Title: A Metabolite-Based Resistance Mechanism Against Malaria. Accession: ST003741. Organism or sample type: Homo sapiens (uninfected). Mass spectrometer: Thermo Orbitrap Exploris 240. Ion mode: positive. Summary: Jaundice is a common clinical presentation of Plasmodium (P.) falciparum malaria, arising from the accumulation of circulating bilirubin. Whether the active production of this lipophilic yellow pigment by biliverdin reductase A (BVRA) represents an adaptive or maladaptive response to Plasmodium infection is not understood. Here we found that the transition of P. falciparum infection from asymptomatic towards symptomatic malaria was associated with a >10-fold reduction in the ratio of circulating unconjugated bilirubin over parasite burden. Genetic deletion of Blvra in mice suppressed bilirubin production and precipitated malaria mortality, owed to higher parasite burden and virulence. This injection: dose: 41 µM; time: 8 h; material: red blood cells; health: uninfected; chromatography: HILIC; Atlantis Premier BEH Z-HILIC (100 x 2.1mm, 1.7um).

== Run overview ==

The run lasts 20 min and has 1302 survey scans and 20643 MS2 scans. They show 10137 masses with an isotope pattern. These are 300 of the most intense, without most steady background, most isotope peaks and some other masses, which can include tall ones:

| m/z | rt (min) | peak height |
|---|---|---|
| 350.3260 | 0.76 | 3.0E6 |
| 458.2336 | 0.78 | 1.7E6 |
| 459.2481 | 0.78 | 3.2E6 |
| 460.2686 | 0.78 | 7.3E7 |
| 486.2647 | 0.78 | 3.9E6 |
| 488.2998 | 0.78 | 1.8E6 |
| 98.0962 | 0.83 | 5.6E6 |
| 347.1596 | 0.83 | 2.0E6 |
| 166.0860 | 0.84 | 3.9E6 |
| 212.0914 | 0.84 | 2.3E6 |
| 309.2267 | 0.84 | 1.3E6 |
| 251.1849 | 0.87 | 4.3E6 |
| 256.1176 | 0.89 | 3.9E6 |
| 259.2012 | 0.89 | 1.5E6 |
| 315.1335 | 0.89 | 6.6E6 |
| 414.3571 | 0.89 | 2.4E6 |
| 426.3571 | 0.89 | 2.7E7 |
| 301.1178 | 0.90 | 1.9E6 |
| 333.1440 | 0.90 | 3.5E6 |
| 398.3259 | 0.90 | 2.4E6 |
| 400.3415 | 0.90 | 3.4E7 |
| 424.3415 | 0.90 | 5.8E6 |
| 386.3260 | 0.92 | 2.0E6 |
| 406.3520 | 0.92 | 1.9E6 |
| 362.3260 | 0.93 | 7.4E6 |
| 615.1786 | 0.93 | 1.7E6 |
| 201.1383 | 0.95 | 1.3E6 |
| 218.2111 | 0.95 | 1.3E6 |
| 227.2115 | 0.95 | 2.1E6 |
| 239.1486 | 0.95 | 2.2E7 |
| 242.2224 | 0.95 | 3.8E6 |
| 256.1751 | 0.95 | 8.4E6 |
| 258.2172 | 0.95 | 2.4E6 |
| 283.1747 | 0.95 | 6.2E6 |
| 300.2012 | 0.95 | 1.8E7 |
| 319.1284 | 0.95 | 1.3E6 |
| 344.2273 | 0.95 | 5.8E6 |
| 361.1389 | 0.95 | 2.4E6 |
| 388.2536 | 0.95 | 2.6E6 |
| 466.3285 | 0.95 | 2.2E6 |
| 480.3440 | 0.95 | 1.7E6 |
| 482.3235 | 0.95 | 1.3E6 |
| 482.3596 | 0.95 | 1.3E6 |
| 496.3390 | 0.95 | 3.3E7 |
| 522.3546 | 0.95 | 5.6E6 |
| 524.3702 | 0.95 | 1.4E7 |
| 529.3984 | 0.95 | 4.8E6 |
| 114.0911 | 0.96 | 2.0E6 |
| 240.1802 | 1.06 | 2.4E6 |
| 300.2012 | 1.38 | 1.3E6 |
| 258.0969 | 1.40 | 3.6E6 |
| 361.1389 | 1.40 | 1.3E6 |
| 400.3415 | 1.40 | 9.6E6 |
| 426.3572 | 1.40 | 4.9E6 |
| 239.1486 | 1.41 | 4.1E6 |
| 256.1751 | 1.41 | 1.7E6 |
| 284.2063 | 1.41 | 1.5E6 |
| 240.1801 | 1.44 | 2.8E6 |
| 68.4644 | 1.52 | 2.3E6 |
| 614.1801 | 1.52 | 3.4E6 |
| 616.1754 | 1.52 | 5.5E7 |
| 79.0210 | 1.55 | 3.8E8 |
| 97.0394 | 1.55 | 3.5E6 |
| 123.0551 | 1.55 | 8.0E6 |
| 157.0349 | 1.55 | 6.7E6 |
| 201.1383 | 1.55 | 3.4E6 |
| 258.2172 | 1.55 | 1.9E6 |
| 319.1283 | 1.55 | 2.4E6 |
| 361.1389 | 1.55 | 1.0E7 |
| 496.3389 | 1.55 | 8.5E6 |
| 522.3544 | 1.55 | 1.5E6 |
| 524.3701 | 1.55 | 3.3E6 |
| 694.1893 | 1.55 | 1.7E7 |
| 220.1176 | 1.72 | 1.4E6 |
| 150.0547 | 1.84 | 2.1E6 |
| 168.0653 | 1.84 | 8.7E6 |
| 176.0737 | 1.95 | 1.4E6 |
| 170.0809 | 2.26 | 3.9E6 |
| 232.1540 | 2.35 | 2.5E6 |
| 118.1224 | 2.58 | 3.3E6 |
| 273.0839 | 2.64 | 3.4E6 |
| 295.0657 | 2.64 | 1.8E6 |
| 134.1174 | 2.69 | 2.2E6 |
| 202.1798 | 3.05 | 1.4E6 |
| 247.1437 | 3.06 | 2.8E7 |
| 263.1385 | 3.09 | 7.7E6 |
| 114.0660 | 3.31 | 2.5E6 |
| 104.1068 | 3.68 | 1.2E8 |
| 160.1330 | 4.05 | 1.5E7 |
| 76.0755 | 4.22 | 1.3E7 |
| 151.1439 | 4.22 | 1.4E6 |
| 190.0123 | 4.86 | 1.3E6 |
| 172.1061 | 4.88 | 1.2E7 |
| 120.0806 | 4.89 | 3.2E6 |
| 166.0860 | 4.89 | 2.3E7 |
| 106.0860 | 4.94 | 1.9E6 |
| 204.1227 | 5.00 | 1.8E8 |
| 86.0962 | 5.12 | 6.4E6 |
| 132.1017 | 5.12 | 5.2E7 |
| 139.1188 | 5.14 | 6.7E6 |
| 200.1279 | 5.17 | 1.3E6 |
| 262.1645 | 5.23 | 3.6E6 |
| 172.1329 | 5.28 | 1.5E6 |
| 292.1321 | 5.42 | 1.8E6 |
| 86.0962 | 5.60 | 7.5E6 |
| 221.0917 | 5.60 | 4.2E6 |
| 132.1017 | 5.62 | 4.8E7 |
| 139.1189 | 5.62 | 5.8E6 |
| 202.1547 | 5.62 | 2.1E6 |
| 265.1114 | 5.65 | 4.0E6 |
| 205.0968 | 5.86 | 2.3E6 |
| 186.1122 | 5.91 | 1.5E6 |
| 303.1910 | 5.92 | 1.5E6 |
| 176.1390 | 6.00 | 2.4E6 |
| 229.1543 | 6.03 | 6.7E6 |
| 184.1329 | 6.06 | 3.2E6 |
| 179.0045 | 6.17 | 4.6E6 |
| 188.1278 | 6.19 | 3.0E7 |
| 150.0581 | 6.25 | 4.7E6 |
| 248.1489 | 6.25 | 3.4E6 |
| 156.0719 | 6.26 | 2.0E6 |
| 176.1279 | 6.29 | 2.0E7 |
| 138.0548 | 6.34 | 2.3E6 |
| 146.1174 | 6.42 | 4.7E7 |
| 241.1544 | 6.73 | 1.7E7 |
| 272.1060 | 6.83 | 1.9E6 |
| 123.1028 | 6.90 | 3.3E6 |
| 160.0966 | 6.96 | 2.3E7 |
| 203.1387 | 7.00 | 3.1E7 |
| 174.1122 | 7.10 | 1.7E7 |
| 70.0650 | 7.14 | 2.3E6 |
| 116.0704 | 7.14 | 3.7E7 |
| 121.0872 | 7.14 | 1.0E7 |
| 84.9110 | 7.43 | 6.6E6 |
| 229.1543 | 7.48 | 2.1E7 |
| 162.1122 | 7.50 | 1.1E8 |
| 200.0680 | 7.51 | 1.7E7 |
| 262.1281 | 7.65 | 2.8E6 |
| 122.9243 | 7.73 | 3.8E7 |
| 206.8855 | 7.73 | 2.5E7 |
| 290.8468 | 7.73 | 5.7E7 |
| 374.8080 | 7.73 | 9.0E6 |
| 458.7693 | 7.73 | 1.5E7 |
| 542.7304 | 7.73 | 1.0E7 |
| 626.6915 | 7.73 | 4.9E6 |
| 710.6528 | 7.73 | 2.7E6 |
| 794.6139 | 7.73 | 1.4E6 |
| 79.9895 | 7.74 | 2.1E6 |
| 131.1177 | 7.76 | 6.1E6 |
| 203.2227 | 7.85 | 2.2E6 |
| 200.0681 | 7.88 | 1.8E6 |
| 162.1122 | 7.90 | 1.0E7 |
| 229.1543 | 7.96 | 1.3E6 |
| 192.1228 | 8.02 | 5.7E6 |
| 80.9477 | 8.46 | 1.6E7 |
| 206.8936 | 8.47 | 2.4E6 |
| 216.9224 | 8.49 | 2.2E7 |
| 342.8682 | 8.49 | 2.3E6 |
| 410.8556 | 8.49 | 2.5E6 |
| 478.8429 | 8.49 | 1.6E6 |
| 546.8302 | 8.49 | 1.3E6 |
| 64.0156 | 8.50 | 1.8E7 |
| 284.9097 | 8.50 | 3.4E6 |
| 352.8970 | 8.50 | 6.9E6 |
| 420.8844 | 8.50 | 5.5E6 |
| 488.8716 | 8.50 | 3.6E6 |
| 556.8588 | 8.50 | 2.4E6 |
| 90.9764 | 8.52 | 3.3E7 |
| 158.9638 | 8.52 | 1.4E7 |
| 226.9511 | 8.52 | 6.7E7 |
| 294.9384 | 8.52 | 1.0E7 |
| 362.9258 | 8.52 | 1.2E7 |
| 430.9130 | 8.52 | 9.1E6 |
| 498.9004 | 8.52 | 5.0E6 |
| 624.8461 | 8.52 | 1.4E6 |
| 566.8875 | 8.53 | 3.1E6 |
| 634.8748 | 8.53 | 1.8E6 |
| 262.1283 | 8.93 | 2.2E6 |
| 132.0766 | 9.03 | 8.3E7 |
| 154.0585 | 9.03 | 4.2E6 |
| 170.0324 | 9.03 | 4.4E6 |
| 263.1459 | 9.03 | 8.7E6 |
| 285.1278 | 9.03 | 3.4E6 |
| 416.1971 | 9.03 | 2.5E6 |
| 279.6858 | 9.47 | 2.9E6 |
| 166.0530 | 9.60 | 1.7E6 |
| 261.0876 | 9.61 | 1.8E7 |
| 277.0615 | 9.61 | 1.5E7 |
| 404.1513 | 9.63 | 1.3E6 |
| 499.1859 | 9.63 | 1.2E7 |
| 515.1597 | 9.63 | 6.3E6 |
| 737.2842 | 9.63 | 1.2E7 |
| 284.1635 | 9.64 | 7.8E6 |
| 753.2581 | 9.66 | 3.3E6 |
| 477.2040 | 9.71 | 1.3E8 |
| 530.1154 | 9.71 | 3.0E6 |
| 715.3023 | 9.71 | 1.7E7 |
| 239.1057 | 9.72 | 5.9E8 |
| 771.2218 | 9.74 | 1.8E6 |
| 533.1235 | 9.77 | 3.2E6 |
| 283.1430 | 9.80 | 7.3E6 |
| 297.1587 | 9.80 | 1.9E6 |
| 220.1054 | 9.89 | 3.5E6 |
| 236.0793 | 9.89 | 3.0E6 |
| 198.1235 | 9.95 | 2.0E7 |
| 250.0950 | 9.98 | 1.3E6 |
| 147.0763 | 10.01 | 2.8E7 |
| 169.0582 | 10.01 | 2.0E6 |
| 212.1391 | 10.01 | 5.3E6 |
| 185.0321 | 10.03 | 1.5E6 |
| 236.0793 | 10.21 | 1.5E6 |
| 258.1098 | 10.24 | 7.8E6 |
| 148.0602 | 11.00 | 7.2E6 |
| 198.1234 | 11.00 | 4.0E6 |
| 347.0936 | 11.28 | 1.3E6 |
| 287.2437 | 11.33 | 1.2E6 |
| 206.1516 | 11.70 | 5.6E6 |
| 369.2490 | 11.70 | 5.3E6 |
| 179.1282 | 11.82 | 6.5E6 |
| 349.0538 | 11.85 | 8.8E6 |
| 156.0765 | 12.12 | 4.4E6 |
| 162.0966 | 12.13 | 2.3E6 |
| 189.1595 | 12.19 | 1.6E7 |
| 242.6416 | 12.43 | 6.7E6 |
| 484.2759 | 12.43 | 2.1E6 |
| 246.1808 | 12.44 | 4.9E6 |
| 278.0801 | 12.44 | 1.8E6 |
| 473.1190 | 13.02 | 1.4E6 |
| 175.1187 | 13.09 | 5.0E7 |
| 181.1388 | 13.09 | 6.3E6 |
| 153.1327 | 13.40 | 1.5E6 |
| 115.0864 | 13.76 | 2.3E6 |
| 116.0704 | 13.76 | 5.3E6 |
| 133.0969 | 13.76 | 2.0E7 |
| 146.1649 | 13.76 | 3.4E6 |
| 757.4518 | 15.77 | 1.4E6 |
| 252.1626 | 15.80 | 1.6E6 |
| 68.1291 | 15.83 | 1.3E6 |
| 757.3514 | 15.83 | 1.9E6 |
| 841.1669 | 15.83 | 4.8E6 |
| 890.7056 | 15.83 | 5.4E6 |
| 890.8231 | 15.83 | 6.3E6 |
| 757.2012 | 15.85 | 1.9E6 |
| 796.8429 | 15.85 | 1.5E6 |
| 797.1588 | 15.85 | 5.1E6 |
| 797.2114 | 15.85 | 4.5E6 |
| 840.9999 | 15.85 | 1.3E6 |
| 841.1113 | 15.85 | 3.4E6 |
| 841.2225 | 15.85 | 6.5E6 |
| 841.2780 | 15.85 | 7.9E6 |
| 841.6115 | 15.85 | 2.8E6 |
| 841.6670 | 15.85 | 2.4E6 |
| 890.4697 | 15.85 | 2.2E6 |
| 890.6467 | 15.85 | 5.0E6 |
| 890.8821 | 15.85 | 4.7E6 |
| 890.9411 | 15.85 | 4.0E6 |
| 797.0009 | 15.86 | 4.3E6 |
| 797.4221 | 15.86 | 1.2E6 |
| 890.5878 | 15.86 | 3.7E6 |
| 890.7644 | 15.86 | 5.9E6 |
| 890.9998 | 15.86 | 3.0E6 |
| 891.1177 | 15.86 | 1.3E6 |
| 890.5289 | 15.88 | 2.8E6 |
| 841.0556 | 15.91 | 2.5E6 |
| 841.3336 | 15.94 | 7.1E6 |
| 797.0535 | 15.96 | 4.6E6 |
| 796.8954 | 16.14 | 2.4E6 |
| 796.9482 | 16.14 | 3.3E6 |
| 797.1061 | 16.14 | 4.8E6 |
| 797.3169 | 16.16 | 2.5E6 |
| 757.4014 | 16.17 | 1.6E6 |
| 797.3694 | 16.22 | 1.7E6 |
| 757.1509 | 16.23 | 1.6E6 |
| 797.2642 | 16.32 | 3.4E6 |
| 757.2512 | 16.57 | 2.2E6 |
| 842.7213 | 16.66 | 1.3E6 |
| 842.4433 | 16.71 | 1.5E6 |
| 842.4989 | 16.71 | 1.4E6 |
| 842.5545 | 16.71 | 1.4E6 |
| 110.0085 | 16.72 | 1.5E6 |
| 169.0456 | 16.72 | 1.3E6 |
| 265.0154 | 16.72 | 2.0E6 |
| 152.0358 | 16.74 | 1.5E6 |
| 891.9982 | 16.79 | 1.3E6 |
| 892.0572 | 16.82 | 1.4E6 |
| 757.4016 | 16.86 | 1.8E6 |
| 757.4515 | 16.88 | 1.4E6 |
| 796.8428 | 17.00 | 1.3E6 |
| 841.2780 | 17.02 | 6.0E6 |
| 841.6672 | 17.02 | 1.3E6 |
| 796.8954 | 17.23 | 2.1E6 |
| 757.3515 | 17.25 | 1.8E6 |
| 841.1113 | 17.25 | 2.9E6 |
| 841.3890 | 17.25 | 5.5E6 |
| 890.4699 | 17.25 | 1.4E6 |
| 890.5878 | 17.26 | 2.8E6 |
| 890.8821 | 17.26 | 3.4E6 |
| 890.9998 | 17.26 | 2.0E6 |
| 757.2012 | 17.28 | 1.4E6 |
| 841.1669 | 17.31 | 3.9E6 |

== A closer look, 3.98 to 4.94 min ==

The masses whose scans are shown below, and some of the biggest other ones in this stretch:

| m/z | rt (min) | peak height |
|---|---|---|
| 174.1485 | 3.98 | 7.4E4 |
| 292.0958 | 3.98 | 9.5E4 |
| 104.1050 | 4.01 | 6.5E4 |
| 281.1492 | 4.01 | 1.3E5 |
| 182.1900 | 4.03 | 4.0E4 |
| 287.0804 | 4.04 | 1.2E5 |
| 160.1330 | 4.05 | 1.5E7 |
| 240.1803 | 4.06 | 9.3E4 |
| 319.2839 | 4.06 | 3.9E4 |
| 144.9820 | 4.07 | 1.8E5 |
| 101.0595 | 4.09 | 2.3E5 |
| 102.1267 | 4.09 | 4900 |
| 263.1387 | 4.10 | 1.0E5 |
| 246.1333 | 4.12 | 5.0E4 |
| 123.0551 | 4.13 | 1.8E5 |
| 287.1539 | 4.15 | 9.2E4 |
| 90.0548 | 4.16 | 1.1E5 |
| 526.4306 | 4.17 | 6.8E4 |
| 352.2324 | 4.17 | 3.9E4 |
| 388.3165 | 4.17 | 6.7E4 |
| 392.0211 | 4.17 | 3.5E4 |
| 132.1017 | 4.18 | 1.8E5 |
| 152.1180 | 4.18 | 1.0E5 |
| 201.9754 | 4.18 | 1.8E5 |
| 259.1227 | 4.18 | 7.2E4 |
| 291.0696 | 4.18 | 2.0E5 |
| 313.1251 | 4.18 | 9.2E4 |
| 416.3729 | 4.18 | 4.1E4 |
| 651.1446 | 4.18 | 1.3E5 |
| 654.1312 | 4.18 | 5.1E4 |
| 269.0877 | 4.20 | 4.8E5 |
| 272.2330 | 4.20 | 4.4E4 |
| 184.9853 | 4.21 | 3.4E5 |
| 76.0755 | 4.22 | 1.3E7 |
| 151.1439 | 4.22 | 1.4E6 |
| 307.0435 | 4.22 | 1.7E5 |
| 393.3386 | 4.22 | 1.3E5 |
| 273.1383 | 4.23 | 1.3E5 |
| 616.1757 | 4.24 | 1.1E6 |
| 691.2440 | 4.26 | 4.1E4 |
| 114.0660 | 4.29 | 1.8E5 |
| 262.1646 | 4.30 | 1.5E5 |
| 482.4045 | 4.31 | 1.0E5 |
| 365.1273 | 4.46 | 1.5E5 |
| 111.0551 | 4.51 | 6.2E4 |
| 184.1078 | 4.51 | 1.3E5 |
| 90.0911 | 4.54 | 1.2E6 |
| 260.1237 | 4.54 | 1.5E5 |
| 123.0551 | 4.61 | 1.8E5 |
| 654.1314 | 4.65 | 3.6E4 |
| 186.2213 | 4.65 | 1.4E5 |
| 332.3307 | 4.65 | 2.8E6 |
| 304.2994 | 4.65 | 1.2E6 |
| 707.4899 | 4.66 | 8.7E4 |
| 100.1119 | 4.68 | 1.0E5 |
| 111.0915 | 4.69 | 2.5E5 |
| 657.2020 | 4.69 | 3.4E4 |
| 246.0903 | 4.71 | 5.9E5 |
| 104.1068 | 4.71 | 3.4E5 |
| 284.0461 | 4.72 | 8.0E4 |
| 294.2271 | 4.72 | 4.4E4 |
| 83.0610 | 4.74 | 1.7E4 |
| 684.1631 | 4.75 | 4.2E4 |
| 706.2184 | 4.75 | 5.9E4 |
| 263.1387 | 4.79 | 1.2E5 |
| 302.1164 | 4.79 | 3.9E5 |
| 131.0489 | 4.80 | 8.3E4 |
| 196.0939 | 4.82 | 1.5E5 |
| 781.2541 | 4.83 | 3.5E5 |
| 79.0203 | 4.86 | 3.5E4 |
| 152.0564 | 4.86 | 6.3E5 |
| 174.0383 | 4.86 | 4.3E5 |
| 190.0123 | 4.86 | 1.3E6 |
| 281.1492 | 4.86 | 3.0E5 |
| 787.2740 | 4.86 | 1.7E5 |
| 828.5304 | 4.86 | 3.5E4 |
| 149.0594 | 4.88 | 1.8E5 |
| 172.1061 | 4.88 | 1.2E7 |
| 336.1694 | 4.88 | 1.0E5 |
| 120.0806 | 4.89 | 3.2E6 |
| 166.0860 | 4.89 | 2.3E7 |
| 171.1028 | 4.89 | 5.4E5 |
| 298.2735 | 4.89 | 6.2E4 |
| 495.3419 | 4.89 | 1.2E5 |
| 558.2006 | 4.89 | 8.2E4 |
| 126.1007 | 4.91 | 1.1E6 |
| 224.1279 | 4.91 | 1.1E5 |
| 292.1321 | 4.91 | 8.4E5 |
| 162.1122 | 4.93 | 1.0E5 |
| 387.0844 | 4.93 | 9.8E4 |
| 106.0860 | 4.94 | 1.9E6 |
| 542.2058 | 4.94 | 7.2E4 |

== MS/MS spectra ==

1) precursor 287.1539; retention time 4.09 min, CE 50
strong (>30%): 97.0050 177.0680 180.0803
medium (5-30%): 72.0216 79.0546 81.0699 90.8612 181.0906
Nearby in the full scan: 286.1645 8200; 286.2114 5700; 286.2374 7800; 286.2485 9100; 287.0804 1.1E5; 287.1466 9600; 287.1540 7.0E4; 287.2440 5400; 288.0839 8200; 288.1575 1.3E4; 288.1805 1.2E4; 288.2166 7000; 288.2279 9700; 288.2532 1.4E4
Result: Low-mass fragments fit 81.0699 C6H9+, 79.0546 C6H7+. The spectrum may be mixed.

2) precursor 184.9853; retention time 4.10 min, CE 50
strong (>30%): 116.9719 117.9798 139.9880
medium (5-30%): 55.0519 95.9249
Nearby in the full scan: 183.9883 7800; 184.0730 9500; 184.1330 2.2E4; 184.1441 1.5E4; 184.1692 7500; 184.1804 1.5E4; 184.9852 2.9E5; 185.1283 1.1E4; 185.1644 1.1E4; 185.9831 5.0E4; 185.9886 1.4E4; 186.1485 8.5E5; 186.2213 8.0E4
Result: Reads as inorganic or metal-containing ion.

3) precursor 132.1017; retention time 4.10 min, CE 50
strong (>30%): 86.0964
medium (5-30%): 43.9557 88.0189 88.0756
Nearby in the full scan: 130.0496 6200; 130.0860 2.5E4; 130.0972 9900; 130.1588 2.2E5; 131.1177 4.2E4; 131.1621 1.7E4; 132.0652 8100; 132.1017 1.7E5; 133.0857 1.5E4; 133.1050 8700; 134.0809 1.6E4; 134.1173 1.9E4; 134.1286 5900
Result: Ion C6H14NO2+, likely [M+H]+ of C6H13NO2; structure open.
Chance of each structure for C6H13NO2 [M+H]+: Isoleucine, CCC(C)C(N)C(=O)O, p=21%; Leucine, CC(C)CC(N)C(=O)O, p=4%; other, p=75%
Fragment ions: m/z 88.0756 C4H10NO+ (C2H4O lost); m/z 86.0964 C5H12N+ (CH2O2 lost)

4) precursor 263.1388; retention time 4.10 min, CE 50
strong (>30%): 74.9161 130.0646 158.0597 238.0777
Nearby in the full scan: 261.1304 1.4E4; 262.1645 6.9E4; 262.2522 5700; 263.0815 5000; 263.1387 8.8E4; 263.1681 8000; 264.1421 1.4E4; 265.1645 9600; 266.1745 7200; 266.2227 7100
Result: Tentative composition C14H19N2O3+.
Fragment ions: m/z 158.0597 C10H8NO+ (C4H11NO2 lost); m/z 130.0646 C9H8N+ (C5H11NO3 lost)

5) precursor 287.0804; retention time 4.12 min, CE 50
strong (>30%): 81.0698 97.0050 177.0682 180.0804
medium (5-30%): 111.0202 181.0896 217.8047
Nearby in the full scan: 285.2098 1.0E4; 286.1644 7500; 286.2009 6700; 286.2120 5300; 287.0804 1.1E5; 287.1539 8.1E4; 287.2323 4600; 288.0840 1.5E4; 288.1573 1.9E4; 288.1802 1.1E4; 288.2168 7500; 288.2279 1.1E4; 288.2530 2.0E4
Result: Tentative composition C9H21O6P2+.
Chance of each structure for C9H20O6P2 [M+H]+: CCC1(COP(C)(=O)OC)COP(C)(=O)OC1, p=38%; other, p=62%
Fragment ions: m/z 177.0682 C7H14O3P+ (C2H7O3P lost); m/z 111.0202 C2H8O3P+ (C7H13O3P lost); m/z 97.0050 CH6O3P+ (C8H15O3P lost); m/z 81.0698 C6H9+

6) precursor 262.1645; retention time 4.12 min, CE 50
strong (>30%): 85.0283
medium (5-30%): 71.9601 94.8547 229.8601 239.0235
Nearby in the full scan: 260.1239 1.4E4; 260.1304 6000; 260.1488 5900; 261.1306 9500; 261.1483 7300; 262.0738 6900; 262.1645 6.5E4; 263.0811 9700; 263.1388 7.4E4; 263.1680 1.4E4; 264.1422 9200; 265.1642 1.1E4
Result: Tentative composition C12H24NO5+.
Fragment ions: m/z 85.0283 C4H5O2+ (C8H19NO3 lost)

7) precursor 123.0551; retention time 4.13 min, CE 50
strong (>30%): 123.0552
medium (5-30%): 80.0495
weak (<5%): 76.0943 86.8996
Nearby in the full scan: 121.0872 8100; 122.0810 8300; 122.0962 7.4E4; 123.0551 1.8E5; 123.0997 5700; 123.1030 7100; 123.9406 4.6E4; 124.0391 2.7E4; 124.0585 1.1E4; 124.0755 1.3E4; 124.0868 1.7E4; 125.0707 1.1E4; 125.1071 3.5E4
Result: Ion C6H7N2O+, likely [M+H]+ of C6H6N2O; structure open.
Chance of each structure for C6H6N2O [M+H]+: Nicotinamide, NC(=O)c1cccnc1, p=43%; Isonicotinamide, NC(=O)c1ccncc1, p=9%; other, p=48%
Fragment ions: m/z 123.0552 C6H7N2O+ precursor; m/z 80.0495 C5H6N+ (HNCO lost)

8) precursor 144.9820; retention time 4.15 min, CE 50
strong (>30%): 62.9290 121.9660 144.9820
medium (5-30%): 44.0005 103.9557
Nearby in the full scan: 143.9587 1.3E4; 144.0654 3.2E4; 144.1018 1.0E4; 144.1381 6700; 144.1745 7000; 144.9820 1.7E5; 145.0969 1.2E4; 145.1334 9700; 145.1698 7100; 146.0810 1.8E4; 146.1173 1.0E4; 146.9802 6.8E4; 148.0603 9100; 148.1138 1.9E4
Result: Reads as inorganic or metal-containing ion.

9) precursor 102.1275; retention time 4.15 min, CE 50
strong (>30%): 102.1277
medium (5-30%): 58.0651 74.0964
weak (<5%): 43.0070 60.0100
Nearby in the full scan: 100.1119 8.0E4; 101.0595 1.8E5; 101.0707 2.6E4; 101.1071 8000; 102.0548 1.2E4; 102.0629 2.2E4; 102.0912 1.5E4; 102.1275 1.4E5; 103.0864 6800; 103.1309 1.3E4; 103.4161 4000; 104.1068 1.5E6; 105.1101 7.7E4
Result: Ion C6H16N+, likely [M+H]+ of C6H15N; structure open.
Chance of each structure for C6H15N [M+H]+: Triethylamine, CCN(CC)CC, p=41%; hexylamine, CCCCCCN, p=19%; methanidyl(pentan-2-yl)azanium, [CH2-][NH2+]C(C)CCC, p=6%; other, p=34%
Fragment ions: m/z 102.1277 C6H16N+ precursor; m/z 74.0964 C4H12N+ (C2H4 lost); m/z 58.0651 C3H8N+ (C3H8 lost)

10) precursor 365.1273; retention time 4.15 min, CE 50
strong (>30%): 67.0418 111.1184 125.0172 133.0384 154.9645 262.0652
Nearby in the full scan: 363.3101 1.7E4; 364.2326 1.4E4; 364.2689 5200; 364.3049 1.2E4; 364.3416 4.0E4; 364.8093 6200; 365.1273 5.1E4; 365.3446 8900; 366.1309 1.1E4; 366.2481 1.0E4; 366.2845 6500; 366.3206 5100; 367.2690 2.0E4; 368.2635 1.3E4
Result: Ion C16H21N4O4S+, likely [M+H]+ of C16H20N4O4S; structure open. This scan alone may not settle the call.
Chance of each structure for C16H20N4O4S [M+H]+: Hydroxytorasemide, CC(C)NC(=O)NS(=O)(=O)c1cnccc1Nc1cccc(CO)c1, p=22%; 4'-hydroxy torasemide, Cc1cc(Nc2ccncc2S(=O)(=O)NC(=O)NC(C)C)ccc1O, p=15%; other, p=63%
Fragment ions: m/z 262.0652 C12H12N3O2S+ (C4H9NO2 lost); m/z 125.0172 C5H5N2S+

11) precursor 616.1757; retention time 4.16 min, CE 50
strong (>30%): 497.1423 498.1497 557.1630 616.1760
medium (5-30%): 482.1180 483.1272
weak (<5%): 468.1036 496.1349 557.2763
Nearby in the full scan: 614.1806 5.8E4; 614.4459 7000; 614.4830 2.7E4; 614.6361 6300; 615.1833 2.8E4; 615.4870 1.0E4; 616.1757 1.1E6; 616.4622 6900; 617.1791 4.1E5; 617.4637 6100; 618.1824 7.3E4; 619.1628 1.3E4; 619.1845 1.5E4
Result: Candidate ion formulas, none certain: C28H30N3O13+ 0.08.

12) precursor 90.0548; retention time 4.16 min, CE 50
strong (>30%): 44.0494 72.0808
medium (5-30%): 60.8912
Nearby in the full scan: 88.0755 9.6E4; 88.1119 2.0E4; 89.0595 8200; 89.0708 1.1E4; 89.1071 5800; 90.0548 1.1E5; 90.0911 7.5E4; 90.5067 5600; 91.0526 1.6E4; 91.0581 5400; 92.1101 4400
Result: Ion C3H8NO2+, likely [M+H]+ of C3H7NO2; structure open.
Chance of each structure for C3H7NO2 [M+H]+: Sarcosine, CNCC(=O)O, p=14%; beta-Alanine, NCCC(=O)O, p=3%; other, p=83%
Fragment ions: m/z 44.0494 C2H6N+ (CH2O2 lost)

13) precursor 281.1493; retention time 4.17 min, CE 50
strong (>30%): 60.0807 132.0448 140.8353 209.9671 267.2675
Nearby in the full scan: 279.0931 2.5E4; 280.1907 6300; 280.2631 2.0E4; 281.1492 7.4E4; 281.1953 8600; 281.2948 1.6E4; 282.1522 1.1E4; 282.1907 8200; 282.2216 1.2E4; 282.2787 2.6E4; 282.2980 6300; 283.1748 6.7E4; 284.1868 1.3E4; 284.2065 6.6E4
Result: Tentative composition C14H21N2O4+. This ion alone may not settle the call.

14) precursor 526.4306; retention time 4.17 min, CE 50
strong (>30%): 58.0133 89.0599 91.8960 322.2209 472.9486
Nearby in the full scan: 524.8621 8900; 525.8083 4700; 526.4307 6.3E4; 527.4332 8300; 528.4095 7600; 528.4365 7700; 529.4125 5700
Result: Tentative composition C27H60NO8+. This scan alone may not settle the call. Some main peaks are unassigned, so the spectrum may be mixed.

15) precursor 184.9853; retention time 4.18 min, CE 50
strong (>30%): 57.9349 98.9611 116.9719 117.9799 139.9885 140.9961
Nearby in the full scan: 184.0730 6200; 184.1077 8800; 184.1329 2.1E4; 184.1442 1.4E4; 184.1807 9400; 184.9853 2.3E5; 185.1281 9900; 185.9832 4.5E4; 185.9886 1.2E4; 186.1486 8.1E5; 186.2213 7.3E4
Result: Reads as inorganic or metal-containing ion.

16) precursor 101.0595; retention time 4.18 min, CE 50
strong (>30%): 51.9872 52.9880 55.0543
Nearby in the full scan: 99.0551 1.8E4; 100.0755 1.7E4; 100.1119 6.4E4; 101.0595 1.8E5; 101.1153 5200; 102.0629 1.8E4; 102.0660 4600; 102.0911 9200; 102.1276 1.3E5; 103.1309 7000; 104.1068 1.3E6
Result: Ion C5H9O2+, likely [M+H]+ of C5H8O2; structure open.

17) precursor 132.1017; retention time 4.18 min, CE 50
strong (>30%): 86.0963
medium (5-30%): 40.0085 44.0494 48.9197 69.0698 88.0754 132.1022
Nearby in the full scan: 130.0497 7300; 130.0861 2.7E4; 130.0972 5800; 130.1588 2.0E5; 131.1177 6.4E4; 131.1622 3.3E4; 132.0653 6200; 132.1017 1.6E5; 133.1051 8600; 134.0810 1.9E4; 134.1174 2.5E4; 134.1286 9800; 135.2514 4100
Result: Likely Leucine, CC(C)CC(N)C(=O)O or a close isomer (C6H13NO2, [M+H]+). Likely class: Carboxylic acids and derivatives.
Fragment ions: m/z 132.1022 C6H14NO2+ precursor; m/z 88.0754 C4H10NO+ (C2H4O lost); m/z 86.0963 C5H12N+ (CH2O2 lost); m/z 69.0698 C5H9+ (CH5NO2 lost); m/z 44.0494 C2H6N+ (C4H8O2 lost)

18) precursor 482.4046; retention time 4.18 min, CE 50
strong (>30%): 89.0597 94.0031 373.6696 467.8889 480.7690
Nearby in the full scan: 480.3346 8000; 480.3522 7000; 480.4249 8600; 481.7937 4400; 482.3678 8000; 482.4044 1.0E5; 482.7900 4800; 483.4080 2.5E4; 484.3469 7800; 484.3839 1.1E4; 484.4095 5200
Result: Tentative composition C25H56NO7+. This scan alone may not settle the call. Some main peaks are unassigned, so the spectrum may be mixed.

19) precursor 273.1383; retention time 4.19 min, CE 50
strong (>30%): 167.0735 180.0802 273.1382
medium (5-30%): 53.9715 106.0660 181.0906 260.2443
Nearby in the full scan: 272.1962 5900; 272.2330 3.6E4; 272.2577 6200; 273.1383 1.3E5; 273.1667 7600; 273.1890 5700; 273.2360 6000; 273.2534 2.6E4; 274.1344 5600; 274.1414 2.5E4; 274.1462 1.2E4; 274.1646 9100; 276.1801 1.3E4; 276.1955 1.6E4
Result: The ion is C19H17N2+. This scan alone may not settle the call.
Fragment ions: m/z 273.1382 C19H17N2+ precursor; m/z 180.0802 C13H10N+ (C6H7N lost); m/z 167.0735 C12H9N+•; m/z 106.0660 C7H8N+ (C12H9N lost)

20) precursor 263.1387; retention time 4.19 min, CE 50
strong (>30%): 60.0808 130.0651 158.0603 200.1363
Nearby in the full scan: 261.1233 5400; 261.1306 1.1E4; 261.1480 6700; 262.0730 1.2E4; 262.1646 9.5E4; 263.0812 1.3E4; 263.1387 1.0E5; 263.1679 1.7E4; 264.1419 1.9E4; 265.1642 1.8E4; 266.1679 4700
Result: Tentative composition C14H19N2O3+. Likely class: Indoles and derivatives.
Fragment ions: m/z 158.0603 C10H8NO+ (C4H11NO2 lost); m/z 130.0651 C9H8N+ (C5H11NO3 lost); m/z 60.0808 C3H10N+

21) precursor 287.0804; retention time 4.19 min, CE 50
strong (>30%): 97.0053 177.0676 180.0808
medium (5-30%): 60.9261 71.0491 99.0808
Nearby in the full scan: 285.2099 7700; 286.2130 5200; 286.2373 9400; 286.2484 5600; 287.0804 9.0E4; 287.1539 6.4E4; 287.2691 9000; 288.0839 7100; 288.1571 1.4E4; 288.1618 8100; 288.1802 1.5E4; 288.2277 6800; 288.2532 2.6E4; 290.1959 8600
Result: Tentative composition C9H21O6P2+.
Chance of each structure for C9H20O6P2 [M+H]+: CCC1(COP(C)(=O)OC)COP(C)(=O)OC1, p=36%; other, p=64%
Fragment ions: m/z 177.0676 C7H14O3P+ (C2H7O3P lost); m/z 99.0808 C6H11O+ (C3H10O5P2 lost); m/z 97.0053 CH6O3P+ (C8H15O3P lost); m/z 71.0491 C4H7O+

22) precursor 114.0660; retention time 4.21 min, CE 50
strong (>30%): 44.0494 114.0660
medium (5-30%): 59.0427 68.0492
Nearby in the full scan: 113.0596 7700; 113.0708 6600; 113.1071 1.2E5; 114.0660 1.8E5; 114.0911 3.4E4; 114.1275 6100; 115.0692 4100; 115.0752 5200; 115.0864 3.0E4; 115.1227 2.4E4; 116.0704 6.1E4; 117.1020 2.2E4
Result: Ion C4H8N3O+, likely [M+H]+ of C4H7N3O; structure open.
Chance of each structure for C4H7N3O [M+H]+: Creatinine, CN1CC(=O)NC1=N, p=37%; other, p=63%
Fragment ions: m/z 114.0660 C4H8N3O+ precursor; m/z 44.0494 C2H6N+ (C2H2N2O lost)

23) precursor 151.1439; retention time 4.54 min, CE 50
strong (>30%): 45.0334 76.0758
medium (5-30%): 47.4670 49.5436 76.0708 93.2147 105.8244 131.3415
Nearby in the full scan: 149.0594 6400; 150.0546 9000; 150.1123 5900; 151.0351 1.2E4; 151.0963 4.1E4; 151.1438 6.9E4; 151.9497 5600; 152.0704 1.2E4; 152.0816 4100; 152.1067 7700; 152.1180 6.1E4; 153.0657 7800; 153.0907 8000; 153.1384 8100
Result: Tentative composition C6H19N2O2+.
Fragment ions: m/z 76.0758 C3H10NO+ (C3H9NO lost); m/z 45.0334 C2H5O+

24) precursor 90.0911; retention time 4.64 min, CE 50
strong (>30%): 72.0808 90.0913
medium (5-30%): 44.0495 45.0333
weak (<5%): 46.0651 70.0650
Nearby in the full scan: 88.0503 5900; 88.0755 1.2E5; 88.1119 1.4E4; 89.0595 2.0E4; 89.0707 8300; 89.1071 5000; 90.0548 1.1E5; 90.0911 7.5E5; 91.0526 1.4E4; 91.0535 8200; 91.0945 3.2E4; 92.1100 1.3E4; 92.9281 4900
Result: Ion C4H12NO+, likely [M+H]+ of C4H11NO; structure open. Likely class: Organonitrogen compounds.
Chance of each structure for C4H11NO [M+H]+: 2-(ethylamino)ethanol, CCNCCO, p=27%; Dimethylethanolamine, CN(C)CCO, p=27%; other, p=46%
Fragment ions: m/z 90.0913 C4H12NO+ precursor; m/z 72.0808 C4H10N+ (H2O lost); m/z 46.0651 C2H8N+ (C2H4O lost); m/z 45.0333 C2H5O+ (C2H7N lost); m/z 44.0495 C2H6N+ (C2H6O lost)

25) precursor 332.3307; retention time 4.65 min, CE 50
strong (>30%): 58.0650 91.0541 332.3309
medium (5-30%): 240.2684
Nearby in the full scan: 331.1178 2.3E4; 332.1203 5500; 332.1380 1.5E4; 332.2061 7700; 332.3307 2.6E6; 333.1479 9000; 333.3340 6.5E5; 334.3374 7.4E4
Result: [M]+ of C23H42N: Benzyl-dimethyl-tetradecylammonium, CCCCCCCCCCCCCC[N+](C)(C)Cc1ccccc1, or an isomer much like it.
Fragment ions: m/z 332.3309 C23H42N+ precursor; m/z 240.2684 C16H34N+ (C7H8 lost); m/z 91.0541 C7H7+; m/z 58.0650 C3H8N+

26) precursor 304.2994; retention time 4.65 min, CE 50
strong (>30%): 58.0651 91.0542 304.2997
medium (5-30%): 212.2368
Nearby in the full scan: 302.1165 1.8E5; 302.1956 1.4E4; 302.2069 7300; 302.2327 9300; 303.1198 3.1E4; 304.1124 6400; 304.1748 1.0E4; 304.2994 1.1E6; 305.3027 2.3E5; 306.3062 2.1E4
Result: [M]+ of C21H38N: Benzododecinium, CCCCCCCCCCCC[N+](C)(C)Cc1ccccc1, or an isomer much like it. Likely class: Benzene and substituted derivatives.
Fragment ions: m/z 304.2997 C21H38N+ precursor; m/z 212.2368 C14H30N+ (C7H8 lost); m/z 91.0542 C7H7+; m/z 58.0651 C3H8N+

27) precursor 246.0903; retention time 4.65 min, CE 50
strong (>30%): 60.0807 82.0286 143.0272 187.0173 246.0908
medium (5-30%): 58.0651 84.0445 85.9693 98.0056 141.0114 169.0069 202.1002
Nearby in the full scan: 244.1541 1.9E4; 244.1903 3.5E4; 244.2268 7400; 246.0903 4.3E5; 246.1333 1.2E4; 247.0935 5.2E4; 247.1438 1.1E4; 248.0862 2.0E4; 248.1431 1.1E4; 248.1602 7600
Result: The ion is C9H16N3O3S+. Likely class: Carboxylic acids and derivatives.
Chance of each structure for C9H15N3O3S [M+H]+: C[N+](C)(C)C(CC1NC(=S)NC1=O)C(=O)[O-] (in silico), p=8%; C[N+](C)(C)C(C(=O)[O-])C(O)c1c[nH]c(=S)[nH]1, p=6%; other, p=86%
Fragment ions: m/z 246.0908 C9H16N3O3S+ precursor; m/z 202.1002 C8H16N3OS+ (CO2 lost); m/z 187.0173 C6H7N2O3S+ (C3H9N lost); m/z 169.0069 C6H5N2O2S+; m/z 143.0272 C5H7N2OS+ (C4H9NO2 lost); m/z 141.0114 C5H5N2OS+ (C4H11NO2 lost); m/z 98.0056 C4H4NS+ (C5H12N2O3 lost); m/z 85.9693 C2NOS+ (C7H16N2O2 lost); m/z 84.0445 C4H6NO+ (C5H10N2O2S lost); m/z 82.0286 C4H4NO+ (C5H12N2O2S lost); m/z 60.0807 C3H10N+ (C6H6N2O3S lost); m/z 58.0651 C3H8N+ (C6H8N2O3S lost)

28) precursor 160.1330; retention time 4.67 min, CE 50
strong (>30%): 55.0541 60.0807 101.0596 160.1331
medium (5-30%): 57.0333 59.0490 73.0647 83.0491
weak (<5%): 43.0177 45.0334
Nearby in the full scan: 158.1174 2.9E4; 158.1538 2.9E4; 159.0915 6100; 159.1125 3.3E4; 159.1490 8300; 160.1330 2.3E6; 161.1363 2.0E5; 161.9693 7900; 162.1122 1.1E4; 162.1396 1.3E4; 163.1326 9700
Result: The ion is C8H18NO2+.
Fragment ions: m/z 160.1331 C8H18NO2+ precursor; m/z 101.0596 C5H9O2+ (C3H9N lost); m/z 83.0491 C5H7O+; m/z 73.0647 C4H9O+ (C4H9NO lost); m/z 60.0807 C3H10N+ (C5H8O2 lost); m/z 59.0490 C3H7O+ (C5H11NO lost); m/z 57.0333 C3H5O+ (C5H13NO lost); m/z 55.0541 C4H7+ (C4H11NO2 lost); m/z 45.0334 C2H5O+ (C6H13NO lost); m/z 43.0177 C2H3O+ (C6H15NO lost)

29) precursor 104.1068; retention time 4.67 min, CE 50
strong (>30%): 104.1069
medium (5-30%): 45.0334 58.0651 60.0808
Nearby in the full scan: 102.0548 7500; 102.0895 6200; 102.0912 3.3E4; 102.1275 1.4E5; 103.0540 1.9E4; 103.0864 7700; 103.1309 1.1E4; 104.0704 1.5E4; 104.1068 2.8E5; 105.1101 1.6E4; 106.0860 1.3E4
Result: Choline, C[N+](C)(C)CCO; C5H14NO, [M]+. No standard was run.
Chance of each structure for C5H14NO [M]+: Choline, C[N+](C)(C)CCO, p=95%; other, p=5%
Fragment ions: m/z 104.1069 C5H14NO+ precursor; m/z 60.0808 C3H10N+ protonated trimethylamine; m/z 58.0651 C3H8N+ dimethyliminium; m/z 45.0334 C2H5O+ (C3H9N lost)

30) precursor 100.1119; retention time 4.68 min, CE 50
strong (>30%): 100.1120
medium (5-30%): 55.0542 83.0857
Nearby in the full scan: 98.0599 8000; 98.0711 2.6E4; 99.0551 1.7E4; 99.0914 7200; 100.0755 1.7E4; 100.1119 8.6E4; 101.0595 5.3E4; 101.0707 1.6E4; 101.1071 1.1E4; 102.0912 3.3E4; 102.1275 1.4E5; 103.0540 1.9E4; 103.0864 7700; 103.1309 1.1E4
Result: The ion is C6H14N+.
Fragment ions: m/z 100.1120 C6H14N+ precursor; m/z 83.0857 C6H11+ (NH3 lost); m/z 55.0542 C4H7+ (C2H7N lost)

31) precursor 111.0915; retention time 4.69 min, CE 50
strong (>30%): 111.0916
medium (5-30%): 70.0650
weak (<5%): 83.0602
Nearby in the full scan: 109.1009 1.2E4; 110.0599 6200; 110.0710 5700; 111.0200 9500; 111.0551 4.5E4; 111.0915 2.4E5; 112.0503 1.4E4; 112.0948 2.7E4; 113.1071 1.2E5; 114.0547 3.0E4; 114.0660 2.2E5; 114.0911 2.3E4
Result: The ion is C6H11N2+.
Fragment ions: m/z 111.0916 C6H11N2+ precursor; m/z 83.0602 C4H7N2+ (C2H4 lost); m/z 70.0650 C4H8N+ (C2H3N lost)

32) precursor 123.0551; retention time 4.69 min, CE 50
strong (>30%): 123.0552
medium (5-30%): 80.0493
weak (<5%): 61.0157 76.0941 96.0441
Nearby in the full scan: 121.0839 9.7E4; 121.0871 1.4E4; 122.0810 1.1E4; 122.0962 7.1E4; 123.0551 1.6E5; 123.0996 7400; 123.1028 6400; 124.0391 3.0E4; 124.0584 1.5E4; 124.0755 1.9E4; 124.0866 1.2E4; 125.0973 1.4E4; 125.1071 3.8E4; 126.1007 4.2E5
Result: Ion C6H7N2O+, likely [M+H]+ of C6H6N2O; structure open.
Fragment ions: m/z 123.0552 C6H7N2O+ precursor; m/z 96.0441 C5H6NO+ (HCN lost); m/z 80.0493 C5H6N+ (HNCO lost)

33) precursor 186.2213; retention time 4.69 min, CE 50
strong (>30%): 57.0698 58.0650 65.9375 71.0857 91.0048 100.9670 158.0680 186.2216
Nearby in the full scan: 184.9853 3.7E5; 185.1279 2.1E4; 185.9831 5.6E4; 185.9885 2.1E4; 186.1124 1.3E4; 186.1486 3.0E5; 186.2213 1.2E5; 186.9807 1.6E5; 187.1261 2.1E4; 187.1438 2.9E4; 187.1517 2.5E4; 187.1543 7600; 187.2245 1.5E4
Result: The ion is C12H28N+. Likely class: Organonitrogen compounds.
Fragment ions: m/z 186.2216 C12H28N+ precursor; m/z 71.0857 C5H11+ (C7H17N lost); m/z 58.0650 C3H8N+ (C9H20 lost); m/z 57.0698 C4H9+ (C8H19N lost)

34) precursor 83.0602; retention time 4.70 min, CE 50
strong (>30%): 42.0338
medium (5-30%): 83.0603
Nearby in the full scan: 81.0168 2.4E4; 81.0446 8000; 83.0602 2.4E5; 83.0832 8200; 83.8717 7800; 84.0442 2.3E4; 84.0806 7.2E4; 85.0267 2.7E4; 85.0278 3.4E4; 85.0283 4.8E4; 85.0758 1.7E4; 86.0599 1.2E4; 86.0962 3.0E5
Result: The ion is C4H7N2+. May be an in-source fragment.
Fragment ions: m/z 83.0603 C4H7N2+ precursor; m/z 42.0338 C2H4N+ (C2H3N lost)

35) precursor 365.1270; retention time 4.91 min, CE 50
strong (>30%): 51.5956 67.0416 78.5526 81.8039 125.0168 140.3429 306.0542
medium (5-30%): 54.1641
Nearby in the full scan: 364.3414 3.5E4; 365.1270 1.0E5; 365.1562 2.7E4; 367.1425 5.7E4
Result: Ion C16H21N4O4S+, likely [M+H]+ of C16H20N4O4S; structure open. This scan alone may not settle the call.
Chance of each structure for C16H20N4O4S [M+H]+: Hydroxytorasemide, CC(C)NC(=O)NS(=O)(=O)c1cnccc1Nc1cccc(CO)c1, p=22%; 4'-hydroxy torasemide, Cc1cc(Nc2ccncc2S(=O)(=O)NC(=O)NC(C)C)ccc1O, p=15%; other, p=63%
Fragment ions: m/z 306.0542 C13H12N3O4S+ (C3H9N lost); m/z 125.0168 C5H5N2S+

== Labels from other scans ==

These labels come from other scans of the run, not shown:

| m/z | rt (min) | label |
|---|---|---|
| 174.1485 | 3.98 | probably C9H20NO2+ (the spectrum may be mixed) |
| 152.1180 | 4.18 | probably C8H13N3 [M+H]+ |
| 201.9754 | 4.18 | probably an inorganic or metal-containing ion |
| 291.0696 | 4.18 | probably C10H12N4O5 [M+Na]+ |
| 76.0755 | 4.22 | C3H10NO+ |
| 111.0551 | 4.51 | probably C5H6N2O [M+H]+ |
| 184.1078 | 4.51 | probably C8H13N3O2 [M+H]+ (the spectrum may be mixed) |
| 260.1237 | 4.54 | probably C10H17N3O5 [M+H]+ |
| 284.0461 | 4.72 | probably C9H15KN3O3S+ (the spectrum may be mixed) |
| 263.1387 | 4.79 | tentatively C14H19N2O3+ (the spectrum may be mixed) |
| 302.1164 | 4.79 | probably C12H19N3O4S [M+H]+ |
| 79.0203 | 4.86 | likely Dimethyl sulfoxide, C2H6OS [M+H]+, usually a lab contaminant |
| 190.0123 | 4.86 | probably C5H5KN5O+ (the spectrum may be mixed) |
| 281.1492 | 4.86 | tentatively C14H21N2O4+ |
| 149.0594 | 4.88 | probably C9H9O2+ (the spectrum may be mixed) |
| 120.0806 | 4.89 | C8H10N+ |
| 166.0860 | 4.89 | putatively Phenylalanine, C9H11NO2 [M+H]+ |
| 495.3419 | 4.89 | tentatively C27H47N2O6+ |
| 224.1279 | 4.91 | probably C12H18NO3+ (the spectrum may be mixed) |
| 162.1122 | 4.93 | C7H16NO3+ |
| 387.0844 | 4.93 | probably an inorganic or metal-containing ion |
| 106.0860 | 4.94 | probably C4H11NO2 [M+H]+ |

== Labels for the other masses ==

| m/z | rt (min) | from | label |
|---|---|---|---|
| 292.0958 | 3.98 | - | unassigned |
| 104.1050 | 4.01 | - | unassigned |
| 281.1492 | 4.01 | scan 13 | tentatively C14H21N2O4+ |
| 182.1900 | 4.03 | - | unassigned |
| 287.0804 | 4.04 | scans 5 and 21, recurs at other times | tentatively C9H21O6P2+ (perhaps background, or a peak's tail) |
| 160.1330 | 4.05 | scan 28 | C8H18NO2+ |
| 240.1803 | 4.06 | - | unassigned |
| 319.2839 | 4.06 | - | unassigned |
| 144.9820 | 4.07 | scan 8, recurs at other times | probably an inorganic or metal-containing ion (perhaps background, or a peak's tail) |
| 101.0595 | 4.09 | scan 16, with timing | C5H9O2+, probably an in-source fragment of the molecule that gives 160.1330 (C8H18NO2+) |
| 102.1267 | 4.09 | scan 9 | probably C6H15N [M+H]+ |
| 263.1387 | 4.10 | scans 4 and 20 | tentatively C14H19N2O3+ |
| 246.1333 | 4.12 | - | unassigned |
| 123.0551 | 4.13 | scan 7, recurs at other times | probably C6H6N2O [M+H]+ (perhaps background, or a peak's tail) |
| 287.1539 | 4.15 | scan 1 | unassigned |
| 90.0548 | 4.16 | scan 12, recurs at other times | probably C3H7NO2 [M+H]+ (perhaps background, or a peak's tail) |
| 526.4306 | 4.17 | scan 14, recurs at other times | tentatively C27H60NO8+ (the spectrum may be mixed) (perhaps background, or a peak's tail) |
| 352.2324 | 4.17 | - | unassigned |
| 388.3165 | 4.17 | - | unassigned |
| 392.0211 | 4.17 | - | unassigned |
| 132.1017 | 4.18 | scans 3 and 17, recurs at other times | likely Leucine or an isomer, C6H13NO2 [M+H]+ (perhaps background, or a peak's tail) |
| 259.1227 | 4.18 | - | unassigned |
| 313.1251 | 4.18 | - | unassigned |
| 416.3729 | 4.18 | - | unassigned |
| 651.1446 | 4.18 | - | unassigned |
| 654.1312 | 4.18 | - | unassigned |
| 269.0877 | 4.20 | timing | probably [M+H]+ of the molecule that gives 291.0696 (C10H12N4O5) |
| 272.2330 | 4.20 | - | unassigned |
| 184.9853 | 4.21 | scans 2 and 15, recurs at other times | probably an inorganic or metal-containing ion (perhaps background, or a peak's tail) |
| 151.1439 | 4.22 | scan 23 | tentatively C6H19N2O2+ |
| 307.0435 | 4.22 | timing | probably [M+K]+ of the molecule that gives 291.0696 (C10H12N4O5) |
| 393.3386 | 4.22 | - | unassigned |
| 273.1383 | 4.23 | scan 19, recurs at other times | probably C19H17N2+ (perhaps background, or a peak's tail) |
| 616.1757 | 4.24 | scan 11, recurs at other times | unassigned (perhaps background, or a peak's tail) |
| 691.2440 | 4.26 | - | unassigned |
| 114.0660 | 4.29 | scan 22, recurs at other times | probably C4H7N3O [M+H]+ (perhaps background, or a peak's tail) |
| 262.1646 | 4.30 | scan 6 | tentatively C12H24NO5+ |
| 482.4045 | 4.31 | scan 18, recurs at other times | tentatively C25H56NO7+ (the spectrum may be mixed) (perhaps background, or a peak's tail) |
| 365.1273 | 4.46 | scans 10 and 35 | probably C16H20N4O4S [M+H]+ |
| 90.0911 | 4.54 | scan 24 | probably C4H11NO [M+H]+ |
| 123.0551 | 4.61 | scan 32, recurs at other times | probably C6H6N2O [M+H]+ (perhaps background, or a peak's tail) |
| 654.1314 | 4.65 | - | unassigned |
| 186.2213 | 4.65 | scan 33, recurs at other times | C12H28N+ (perhaps background, or a peak's tail) |
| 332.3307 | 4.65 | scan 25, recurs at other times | Benzyl-dimethyl-tetradecylammonium or an isomer, C23H42N [M]+, usually a lab contaminant (perhaps background, or a peak's tail) |
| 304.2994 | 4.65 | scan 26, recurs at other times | Benzododecinium or an isomer, C21H38N [M]+, usually a lab contaminant (perhaps background, or a peak's tail) |
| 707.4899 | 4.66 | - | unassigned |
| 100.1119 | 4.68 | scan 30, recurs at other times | C6H14N+ (perhaps background, or a peak's tail) |
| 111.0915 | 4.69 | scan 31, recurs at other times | C6H11N2+ (perhaps background, or a peak's tail) |
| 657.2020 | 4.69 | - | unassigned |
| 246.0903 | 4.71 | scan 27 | C9H16N3O3S+ |
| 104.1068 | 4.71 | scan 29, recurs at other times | Choline, C5H14NO [M]+ (perhaps background, or a peak's tail) |
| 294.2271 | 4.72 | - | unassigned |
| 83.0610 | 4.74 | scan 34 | C4H7N2+ |
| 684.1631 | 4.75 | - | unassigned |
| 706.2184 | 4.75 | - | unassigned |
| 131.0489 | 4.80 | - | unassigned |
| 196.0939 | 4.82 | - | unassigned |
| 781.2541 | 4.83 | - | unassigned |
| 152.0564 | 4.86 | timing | probably [M+H]+ of the molecule that gives 190.0123 (C5H5N5O) |
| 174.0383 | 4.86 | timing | probably [M+Na]+ of the molecule that gives 190.0123 (C5H5N5O) |
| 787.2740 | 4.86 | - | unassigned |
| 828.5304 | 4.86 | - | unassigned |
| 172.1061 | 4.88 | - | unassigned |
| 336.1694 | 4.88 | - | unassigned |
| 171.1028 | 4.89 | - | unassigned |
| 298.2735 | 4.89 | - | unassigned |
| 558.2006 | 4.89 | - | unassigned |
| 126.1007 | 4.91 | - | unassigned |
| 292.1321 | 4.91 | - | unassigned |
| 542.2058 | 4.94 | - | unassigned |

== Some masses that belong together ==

- At 4.18 min, 3 masses probably come from one molecule, C10H12N4O5: 291.0696 [M+Na]+, 269.0877 [M+H]+ and 307.0435 [M+K]+.
- At 4.86 min, 3 masses probably come from one molecule, C5H5N5O: 190.0123 [M+K]+, 152.0564 [M+H]+ and 174.0383 [M+Na]+.